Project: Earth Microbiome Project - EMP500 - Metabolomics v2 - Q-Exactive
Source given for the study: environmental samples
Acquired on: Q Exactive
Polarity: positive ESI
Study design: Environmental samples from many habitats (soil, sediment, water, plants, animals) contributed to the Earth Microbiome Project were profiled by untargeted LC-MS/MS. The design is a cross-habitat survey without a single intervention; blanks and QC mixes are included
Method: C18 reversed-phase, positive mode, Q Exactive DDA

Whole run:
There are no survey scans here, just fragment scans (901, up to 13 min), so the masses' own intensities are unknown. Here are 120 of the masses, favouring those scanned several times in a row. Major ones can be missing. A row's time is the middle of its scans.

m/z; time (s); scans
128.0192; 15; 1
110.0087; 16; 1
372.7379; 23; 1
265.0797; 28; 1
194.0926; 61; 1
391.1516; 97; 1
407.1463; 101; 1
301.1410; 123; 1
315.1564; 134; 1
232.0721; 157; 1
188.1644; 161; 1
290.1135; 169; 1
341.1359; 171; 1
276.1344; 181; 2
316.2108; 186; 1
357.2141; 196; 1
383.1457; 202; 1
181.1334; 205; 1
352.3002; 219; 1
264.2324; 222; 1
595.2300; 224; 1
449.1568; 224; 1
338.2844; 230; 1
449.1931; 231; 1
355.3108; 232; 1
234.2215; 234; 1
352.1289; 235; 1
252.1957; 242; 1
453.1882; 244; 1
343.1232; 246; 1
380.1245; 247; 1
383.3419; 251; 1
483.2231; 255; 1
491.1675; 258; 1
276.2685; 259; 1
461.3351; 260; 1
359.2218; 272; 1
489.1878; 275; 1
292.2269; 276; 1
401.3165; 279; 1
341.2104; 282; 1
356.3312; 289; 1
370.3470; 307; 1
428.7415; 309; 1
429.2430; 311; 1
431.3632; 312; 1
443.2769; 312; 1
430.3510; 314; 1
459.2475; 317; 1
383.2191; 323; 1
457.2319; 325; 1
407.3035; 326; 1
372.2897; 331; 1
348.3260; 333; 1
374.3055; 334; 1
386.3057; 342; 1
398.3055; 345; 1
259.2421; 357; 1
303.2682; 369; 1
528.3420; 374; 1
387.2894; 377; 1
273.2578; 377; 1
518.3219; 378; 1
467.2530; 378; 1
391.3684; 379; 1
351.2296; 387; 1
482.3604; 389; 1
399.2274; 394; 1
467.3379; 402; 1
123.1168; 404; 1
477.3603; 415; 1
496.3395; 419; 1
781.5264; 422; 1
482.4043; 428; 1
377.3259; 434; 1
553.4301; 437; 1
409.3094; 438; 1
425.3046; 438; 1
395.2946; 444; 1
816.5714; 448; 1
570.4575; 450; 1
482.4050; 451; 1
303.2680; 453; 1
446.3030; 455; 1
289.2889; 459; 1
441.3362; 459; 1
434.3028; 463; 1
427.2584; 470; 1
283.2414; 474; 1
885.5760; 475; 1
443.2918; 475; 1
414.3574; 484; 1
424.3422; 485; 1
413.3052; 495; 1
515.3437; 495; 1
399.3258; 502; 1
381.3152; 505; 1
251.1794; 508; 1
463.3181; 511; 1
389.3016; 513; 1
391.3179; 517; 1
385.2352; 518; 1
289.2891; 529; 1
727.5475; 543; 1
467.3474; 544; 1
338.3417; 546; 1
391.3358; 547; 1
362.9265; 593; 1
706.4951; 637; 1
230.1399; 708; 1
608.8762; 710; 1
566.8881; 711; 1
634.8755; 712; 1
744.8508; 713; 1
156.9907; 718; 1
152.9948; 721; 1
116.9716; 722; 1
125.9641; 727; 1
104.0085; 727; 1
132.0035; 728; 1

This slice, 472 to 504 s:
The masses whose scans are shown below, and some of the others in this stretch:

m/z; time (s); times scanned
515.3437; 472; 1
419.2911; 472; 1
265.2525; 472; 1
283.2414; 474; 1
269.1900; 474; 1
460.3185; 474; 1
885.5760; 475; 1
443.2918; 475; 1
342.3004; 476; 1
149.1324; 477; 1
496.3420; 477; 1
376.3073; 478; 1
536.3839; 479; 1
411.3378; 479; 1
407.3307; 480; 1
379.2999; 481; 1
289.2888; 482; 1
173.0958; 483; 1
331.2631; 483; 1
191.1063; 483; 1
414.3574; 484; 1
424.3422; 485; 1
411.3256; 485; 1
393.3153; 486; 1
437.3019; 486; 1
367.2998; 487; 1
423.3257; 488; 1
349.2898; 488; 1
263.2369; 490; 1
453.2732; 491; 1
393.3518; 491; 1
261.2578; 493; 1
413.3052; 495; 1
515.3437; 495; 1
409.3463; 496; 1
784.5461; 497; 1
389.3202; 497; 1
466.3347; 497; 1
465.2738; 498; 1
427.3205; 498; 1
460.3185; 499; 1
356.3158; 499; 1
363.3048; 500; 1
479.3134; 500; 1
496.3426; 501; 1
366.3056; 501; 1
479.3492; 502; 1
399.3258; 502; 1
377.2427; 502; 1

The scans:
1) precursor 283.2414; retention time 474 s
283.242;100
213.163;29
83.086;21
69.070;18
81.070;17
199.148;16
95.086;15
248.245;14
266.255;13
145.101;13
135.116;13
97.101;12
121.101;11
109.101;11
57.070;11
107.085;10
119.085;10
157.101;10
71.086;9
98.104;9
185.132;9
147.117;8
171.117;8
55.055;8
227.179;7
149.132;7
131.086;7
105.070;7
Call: Tentative composition C21H31+. (p = 0.71).
Fragment ions: 283.242 = C21H31+ (precursor) | 227.179 = C17H23+ | 213.163 = C16H21+ | 199.148 = C15H19+ | 185.132 = C14H17+ | 171.117 = C13H15+ | 157.101 = C12H13+ | 149.132 = C11H17+ | 147.117 = C11H15+ | 145.101 = C11H13+ | 135.116 = C10H15+ | 131.086 = C10H11+ | 119.085 = C9H11+ | 109.101 = C8H13+ | 107.085 = C8H11+ | 105.070 = C8H9+ | 97.101 = C7H13+ | 95.086 = C7H11+ | 83.086 = C6H11+ | 81.070 = C6H9+ | 71.086 = C5H11+ | 69.070 = C5H9+ | 57.070 = C4H9+ | 55.055 = C4H7+

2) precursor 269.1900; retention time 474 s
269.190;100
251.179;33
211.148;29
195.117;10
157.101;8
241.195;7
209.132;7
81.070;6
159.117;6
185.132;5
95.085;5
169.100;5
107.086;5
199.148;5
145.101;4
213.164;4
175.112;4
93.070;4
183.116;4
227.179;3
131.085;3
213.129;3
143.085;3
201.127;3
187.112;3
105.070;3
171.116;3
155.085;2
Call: Ion formula C19H25O+; adduct and structure open. (p = 1.00).
Fragment ions: 269.190 = C19H25O+ (precursor) | 251.179 = C19H23+ | 241.195 = C18H25+ | 227.179 = C17H23+ | 213.164 = C16H21+ | 211.148 = C16H19+ | 209.132 = C16H17+ | 201.127 = C14H17O+ | 199.148 = C15H19+ | 195.117 = C15H15+ | 187.112 = C13H15O+ | 185.132 = C14H17+ | 183.116 = C14H15+ | 175.112 = C12H15O+ | 171.116 = C13H15+ | 169.100 = C13H13+ | 159.117 = C12H15+ | 157.101 = C12H13+ | 155.085 = C12H11+ | 145.101 = C11H13+ | 143.085 = C11H11+ | 131.085 = C10H11+ | 107.086 = C8H11+ | 105.070 = C8H9+ | 95.085 = C7H11+ | 93.070 = C7H9+ | 81.070 = C6H9+
Chance of each structure: CC12CCC(O)CC1=CCC1=C2CCC2(C)C(=O)CCC12 as [M+H-H2O]+, p=14% | CC12CCC3C(C=CC4=CC=CCC43C)C1CCC2=O as [M+H]+, p=13% | other, p=73%

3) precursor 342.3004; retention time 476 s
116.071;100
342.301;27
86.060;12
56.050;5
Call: Tentative composition C20H40NO3+. Another ion of the same compound would help confirm this. (p = 0.76)

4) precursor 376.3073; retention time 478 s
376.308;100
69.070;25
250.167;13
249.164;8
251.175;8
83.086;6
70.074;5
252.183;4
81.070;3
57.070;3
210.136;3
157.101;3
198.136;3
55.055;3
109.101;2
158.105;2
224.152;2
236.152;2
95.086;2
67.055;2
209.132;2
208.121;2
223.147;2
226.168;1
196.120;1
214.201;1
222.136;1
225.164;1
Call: By mass alone: 157.101 C12H13+, 109.101 C8H13+, 95.086 C7H11+, 83.086 C6H11+, 81.070 C6H9+, 69.070 C5H9+, 67.055 C5H7+, 57.070 C4H9+, 55.055 C4H7+.

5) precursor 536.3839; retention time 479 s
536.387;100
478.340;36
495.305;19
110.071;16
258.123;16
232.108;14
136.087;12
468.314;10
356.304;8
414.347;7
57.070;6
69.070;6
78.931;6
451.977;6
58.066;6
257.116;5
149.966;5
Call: By mass alone: 136.087 C7H10N3+, 110.071 C5H8N3+, 69.070 C5H9+, 57.070 C4H9+.

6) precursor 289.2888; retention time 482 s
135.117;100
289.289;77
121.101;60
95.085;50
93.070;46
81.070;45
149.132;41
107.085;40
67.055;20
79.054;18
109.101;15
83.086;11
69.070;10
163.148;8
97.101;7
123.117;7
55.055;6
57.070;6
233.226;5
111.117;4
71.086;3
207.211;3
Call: Ion formula C21H37+; adduct and structure open. (p = 1.00).
Fragment ions: 289.289 = C21H37+ (precursor) | 233.226 = C17H29+ | 163.148 = C12H19+ | 149.132 = C11H17+ | 135.117 = C10H15+ | 123.117 = C9H15+ | 109.101 = C8H13+ | 107.085 = C8H11+ | 97.101 = C7H13+ | 95.085 = C7H11+ | 93.070 = C7H9+ | 83.086 = C6H11+ | 81.070 = C6H9+ | 79.054 = C6H7+ | 69.070 = C5H9+ | 67.055 = C5H7+ | 57.070 = C4H9+ | 55.055 = C4H7+

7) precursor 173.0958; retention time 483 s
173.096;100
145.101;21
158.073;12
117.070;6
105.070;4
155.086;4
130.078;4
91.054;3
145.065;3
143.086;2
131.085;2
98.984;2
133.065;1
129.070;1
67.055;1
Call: Ion formula C12H13O+; adduct and structure open. (p = 1.00).
Fragment ions: 173.096 = C12H13O+ (precursor) | 158.073 = C11H10O+• | 155.086 = C12H11+ | 145.101 = C11H13+ | 145.065 = C10H9O+ | 143.086 = C11H11+ | 133.065 = C9H9O+ | 131.085 = C10H11+ | 130.078 = C10H10+• | 129.070 = C10H9+ | 117.070 = C9H9+ | 105.070 = C8H9+ | 91.054 = C7H7+

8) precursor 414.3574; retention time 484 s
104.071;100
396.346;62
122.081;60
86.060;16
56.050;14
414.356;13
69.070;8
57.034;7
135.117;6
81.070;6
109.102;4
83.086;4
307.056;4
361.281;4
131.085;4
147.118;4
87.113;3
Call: Ion formula C24H48NO4+; adduct and structure open. (p = 1.00).
Fragment ions: 414.356 = C24H48NO4+ (precursor) | 396.346 = C24H46NO3+ | 135.117 = C10H15+ | 122.081 = C4H12NO3+ | 109.102 = C8H13+ | 104.071 = C4H10NO2+ | 86.060 = C4H8NO+ | 81.070 = C6H9+ | 69.070 = C5H9+ | 57.034 = C3H5O+ | 56.050 = C3H6N+

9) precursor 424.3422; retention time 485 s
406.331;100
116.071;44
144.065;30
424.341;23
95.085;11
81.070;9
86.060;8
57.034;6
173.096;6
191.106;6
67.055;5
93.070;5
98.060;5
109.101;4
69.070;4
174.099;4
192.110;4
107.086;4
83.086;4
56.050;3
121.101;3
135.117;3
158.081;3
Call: Ion formula C25H46NO4+; adduct and structure open. (p = 0.99).
Fragment ions: 424.341 = C25H46NO4+ (precursor) | 406.331 = C25H44NO3+ | 191.106 = C12H15O2+ | 173.096 = C12H13O+ | 144.065 = C6H10NO3+ | 116.071 = C5H10NO2+ | 109.101 = C8H13+ | 107.086 = C8H11+ | 98.060 = C5H8NO+ | 95.085 = C7H11+ | 93.070 = C7H9+ | 86.060 = C4H8NO+ | 81.070 = C6H9+ | 69.070 = C5H9+ | 67.055 = C5H7+ | 57.034 = C3H5O+

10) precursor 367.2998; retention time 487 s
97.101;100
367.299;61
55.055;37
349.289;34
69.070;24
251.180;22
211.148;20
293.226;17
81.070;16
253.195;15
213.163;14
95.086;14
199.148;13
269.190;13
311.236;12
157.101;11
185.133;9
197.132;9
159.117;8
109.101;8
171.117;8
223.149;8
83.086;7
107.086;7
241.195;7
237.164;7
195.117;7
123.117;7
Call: Ion formula C26H39O+; adduct and structure open. (p = 0.99). Likely class: Steroids and steroid derivatives.
Fragment ions: 367.299 = C26H39O+ (precursor) | 349.289 = C26H37+ | 311.236 = C22H31O+ | 293.226 = C22H29+ | 269.190 = C19H25O+ | 253.195 = C19H25+ | 251.180 = C19H23+ | 241.195 = C18H25+ | 237.164 = C18H21+ | 223.149 = C17H19+ | 213.163 = C16H21+ | 211.148 = C16H19+ | 199.148 = C15H19+ | 197.132 = C15H17+ | 195.117 = C15H15+ | 185.133 = C14H17+ | 171.117 = C13H15+ | 159.117 = C12H15+ | 157.101 = C12H13+ | 123.117 = C9H15+ | 109.101 = C8H13+ | 107.086 = C8H11+ | 97.101 = C7H13+ | 95.086 = C7H11+ | 83.086 = C6H11+ | 81.070 = C6H9+ | 69.070 = C5H9+ | 55.055 = C4H7+

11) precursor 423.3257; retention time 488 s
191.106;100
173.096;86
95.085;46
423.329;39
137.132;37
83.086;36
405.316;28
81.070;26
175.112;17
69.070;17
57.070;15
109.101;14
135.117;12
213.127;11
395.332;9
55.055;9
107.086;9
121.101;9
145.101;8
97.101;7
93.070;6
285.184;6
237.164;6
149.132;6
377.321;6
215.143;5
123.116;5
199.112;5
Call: Ion formula C29H43O2+; adduct and structure open. (p = 1.00). Likely class: Steroids and steroid derivatives.
Fragment ions: 423.329 = C29H43O2+ (precursor) | 405.316 = C29H41O+ | 395.332 = C28H43O+ | 377.321 = C28H41+ | 285.184 = C19H25O2+ | 237.164 = C18H21+ | 215.143 = C15H19O+ | 213.127 = C15H17O+ | 199.112 = C14H15O+ | 191.106 = C12H15O2+ | 175.112 = C12H15O+ | 173.096 = C12H13O+ | 149.132 = C11H17+ | 145.101 = C11H13+ | 137.132 = C10H17+ | 135.117 = C10H15+ | 123.116 = C9H15+ | 109.101 = C8H13+ | 107.086 = C8H11+ | 97.101 = C7H13+ | 95.085 = C7H11+ | 93.070 = C7H9+ | 83.086 = C6H11+ | 81.070 = C6H9+ | 69.070 = C5H9+ | 57.070 = C4H9+ | 55.055 = C4H7+

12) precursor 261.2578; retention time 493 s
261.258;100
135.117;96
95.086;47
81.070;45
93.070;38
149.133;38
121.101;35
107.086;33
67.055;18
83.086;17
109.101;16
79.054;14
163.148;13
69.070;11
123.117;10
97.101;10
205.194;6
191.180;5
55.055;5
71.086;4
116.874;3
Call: Ion formula C19H33+; adduct and structure open. (p = 1.00).
Fragment ions: 261.258 = C19H33+ (precursor) | 205.194 = C15H25+ | 191.180 = C14H23+ | 163.148 = C12H19+ | 149.133 = C11H17+ | 135.117 = C10H15+ | 123.117 = C9H15+ | 109.101 = C8H13+ | 107.086 = C8H11+ | 97.101 = C7H13+ | 95.086 = C7H11+ | 93.070 = C7H9+ | 83.086 = C6H11+ | 81.070 = C6H9+ | 79.054 = C6H7+ | 69.070 = C5H9+ | 67.055 = C5H7+ | 55.055 = C4H7+

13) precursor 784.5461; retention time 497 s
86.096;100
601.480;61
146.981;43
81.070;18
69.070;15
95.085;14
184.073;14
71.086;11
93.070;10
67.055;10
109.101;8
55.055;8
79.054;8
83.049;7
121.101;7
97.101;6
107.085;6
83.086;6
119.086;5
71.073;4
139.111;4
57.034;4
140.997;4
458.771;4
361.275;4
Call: By mass alone: 109.101 C8H13+, 107.085 C8H11+, 97.101 C7H13+, 95.085 C7H11+, 93.070 C7H9+, 86.096 C5H12N+, 83.086 C6H11+, 83.049 C5H7O+, 81.070 C6H9+, 79.054 C6H7+, 71.086 C5H11+, 69.070 C5H9+, 67.055 C5H7+, 55.055 C4H7+.

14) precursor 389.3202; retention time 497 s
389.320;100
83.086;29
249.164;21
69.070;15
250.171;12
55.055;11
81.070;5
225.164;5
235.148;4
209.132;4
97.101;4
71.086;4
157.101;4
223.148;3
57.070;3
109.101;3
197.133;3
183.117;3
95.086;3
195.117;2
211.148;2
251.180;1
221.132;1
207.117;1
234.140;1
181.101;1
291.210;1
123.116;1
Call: Tentative composition C29H41+. (p = 0.78).
Fragment ions: 389.320 = C29H41+ (precursor) | 251.180 = C19H23+ | 250.171 = C19H22+• | 249.164 = C19H21+ | 235.148 = C18H19+ | 225.164 = C17H21+ | 223.148 = C17H19+ | 221.132 = C17H17+ | 211.148 = C16H19+ | 209.132 = C16H17+ | 207.117 = C16H15+ | 197.133 = C15H17+ | 195.117 = C15H15+ | 183.117 = C14H15+ | 157.101 = C12H13+ | 109.101 = C8H13+ | 97.101 = C7H13+ | 95.086 = C7H11+ | 83.086 = C6H11+ | 81.070 = C6H9+ | 71.086 = C5H11+ | 69.070 = C5H9+ | 57.070 = C4H9+ | 55.055 = C4H7+

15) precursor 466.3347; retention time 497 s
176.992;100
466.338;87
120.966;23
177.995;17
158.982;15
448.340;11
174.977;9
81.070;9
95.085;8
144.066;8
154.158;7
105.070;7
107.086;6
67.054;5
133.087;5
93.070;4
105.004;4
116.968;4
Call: By mass alone: 144.066 C6H10NO3+, 107.086 C8H11+, 105.070 C8H9+, 95.085 C7H11+, 81.070 C6H9+, 67.054 C5H7+.

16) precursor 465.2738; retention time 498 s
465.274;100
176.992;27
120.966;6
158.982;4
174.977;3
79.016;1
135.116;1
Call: Ranked ion formulas (unconfirmed): C24H43NaO5P+, score 0.18.

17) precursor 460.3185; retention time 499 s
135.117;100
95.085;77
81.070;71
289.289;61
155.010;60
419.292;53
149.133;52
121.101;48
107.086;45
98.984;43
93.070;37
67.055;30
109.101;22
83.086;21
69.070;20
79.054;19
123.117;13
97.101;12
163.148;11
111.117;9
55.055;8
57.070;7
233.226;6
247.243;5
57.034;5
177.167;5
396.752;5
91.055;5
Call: Ion formula C29H43NNaO2+; adduct and structure open. Another ion of the same compound would help confirm this. (p = 0.96).
Fragment ions: 419.292 = C27H40NaO2+ | 289.289 = C21H37+ | 247.243 = C18H31+ | 233.226 = C17H29+ | 163.148 = C12H19+ | 149.133 = C11H17+ | 135.117 = C10H15+ | 123.117 = C9H15+ | 111.117 = C8H15+ | 109.101 = C8H13+ | 107.086 = C8H11+ | 97.101 = C7H13+ | 95.085 = C7H11+ | 93.070 = C7H9+ | 91.055 = C7H7+ | 83.086 = C6H11+ | 81.070 = C6H9+ | 79.054 = C6H7+ | 69.070 = C5H9+ | 67.055 = C5H7+ | 57.070 = C4H9+ | 57.034 = C3H5O+ | 55.055 = C4H7+

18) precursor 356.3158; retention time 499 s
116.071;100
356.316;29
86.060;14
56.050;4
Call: Tentative composition C21H42NO3+. (p = 0.70).
Fragment ions: 356.316 = C21H42NO3+ (precursor) | 116.071 = C5H10NO2+ | 86.060 = C4H8NO+ | 56.050 = C3H6N+

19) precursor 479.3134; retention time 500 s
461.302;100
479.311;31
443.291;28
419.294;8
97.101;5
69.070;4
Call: Ion formula C29H44NaO4+; adduct and structure open. Another ion of the same compound would help confirm this. (p = 0.90).
Fragment ions: 479.311 = C29H44NaO4+ (precursor) | 461.302 = C29H42NaO3+ | 419.294 = C29H39O2+ | 97.101 = C7H13+ | 69.070 = C5H9+

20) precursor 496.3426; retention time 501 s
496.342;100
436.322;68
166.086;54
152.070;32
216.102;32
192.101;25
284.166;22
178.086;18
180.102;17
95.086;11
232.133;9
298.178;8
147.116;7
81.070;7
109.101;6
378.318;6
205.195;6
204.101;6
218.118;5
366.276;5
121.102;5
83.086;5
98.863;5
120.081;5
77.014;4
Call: Ion formula C31H46NO4+; adduct and structure open. (p = 0.99).
Fragment ions: 496.342 = C31H46NO4+ (precursor) | 436.322 = C29H42NO2+ | 232.133 = C14H18NO2+ | 218.118 = C13H16NO2+ | 216.102 = C13H14NO2+ | 205.195 = C15H25+ | 204.101 = C12H14NO2+ | 192.101 = C11H14NO2+ | 180.102 = C10H14NO2+ | 178.086 = C10H12NO2+ | 166.086 = C9H12NO2+ | 152.070 = C8H10NO2+ | 147.116 = C11H15+ | 120.081 = C8H10N+ | 109.101 = C8H13+ | 95.086 = C7H11+ | 83.086 = C6H11+ | 81.070 = C6H9+

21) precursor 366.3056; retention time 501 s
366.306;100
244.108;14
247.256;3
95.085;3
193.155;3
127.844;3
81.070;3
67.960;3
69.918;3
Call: By mass alone: 95.085 C7H11+, 81.070 C6H9+.

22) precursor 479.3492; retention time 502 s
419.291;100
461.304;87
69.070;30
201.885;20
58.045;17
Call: Ion C30H48NaO3+, likely [M+Na]+ of C30H48O3; structure open. (p = 0.71).
Fragment ions: 419.291 = C27H40NaO2+ | 69.070 = C5H9+
Chance of each structure for C30H48O3 [M+Na]+: Testosterone undecanoate, CCCCCCCCCCC(=O)OC1CCC2C3CCC4=CC(=O)CCC4(C)C3CCC12C, p=10% | other, p=90%

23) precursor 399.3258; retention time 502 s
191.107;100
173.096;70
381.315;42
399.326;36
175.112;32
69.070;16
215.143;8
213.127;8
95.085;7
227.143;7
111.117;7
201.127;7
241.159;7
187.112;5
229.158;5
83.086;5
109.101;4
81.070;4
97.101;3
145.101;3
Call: Ion C27H43O2+, likely [M+H]+ of C27H42O2; structure open. (p = 0.90). Likely class: Steroids and steroid derivatives.
Fragment ions: 399.326 = C27H43O2+ (precursor) | 381.315 = C27H41O+ | 241.159 = C17H21O+ | 229.158 = C16H21O+ | 227.143 = C16H19O+ | 215.143 = C15H19O+ | 213.127 = C15H17O+ | 201.127 = C14H17O+ | 191.107 = C12H15O2+ | 187.112 = C13H15O+ | 175.112 = C12H15O+ | 173.096 = C12H13O+ | 111.117 = C8H15+ | 109.101 = C8H13+ | 95.085 = C7H11+ | 83.086 = C6H11+ | 69.070 = C5H9+
Chance of each structure for C27H42O2 [M+H]+: CC(C)CCCC(C)C1CCC2C3=C(CCC21C)C1(C)CCC(O)CC1=CC3=O, p=44% | CC1=C(C=CC2=CCCC3(C)C2CCC3C(C)CCCC(C)C)CC(O)CC1=O, p=6% | other, p=50%

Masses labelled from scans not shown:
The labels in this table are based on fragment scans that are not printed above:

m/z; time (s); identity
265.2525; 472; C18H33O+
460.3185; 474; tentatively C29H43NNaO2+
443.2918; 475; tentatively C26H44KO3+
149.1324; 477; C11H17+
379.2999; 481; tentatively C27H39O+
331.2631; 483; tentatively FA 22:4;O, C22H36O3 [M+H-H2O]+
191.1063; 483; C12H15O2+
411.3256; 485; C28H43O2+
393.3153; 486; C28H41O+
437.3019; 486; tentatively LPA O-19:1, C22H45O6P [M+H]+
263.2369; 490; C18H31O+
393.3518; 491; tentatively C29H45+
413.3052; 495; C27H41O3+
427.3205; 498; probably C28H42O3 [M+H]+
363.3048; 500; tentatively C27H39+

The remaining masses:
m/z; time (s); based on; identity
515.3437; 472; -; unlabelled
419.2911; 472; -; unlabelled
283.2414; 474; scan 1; tentatively C21H31+
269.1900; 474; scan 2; C19H25O+
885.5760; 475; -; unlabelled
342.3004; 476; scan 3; tentatively C20H40NO3+
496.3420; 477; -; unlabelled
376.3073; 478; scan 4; unlabelled
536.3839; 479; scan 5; unlabelled
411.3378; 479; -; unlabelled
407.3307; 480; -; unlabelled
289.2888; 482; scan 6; C21H37+
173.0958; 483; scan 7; C12H13O+
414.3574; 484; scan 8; C24H48NO4+
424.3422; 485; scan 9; C25H46NO4+
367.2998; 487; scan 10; C26H39O+
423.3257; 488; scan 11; C29H43O2+
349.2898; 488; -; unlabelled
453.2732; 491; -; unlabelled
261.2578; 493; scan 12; C19H33+
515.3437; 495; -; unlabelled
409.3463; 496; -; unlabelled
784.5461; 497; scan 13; unlabelled
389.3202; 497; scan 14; tentatively C29H41+
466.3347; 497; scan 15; unlabelled
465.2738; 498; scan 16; unlabelled
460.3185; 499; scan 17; probably C29H43NNaO2+
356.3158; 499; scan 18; tentatively C21H42NO3+
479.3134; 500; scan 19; probably C29H44NaO4+
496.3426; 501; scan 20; C31H46NO4+
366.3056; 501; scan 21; unlabelled
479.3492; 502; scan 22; probably C30H48O3 [M+Na]+
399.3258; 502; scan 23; probably C27H42O2 [M+H]+
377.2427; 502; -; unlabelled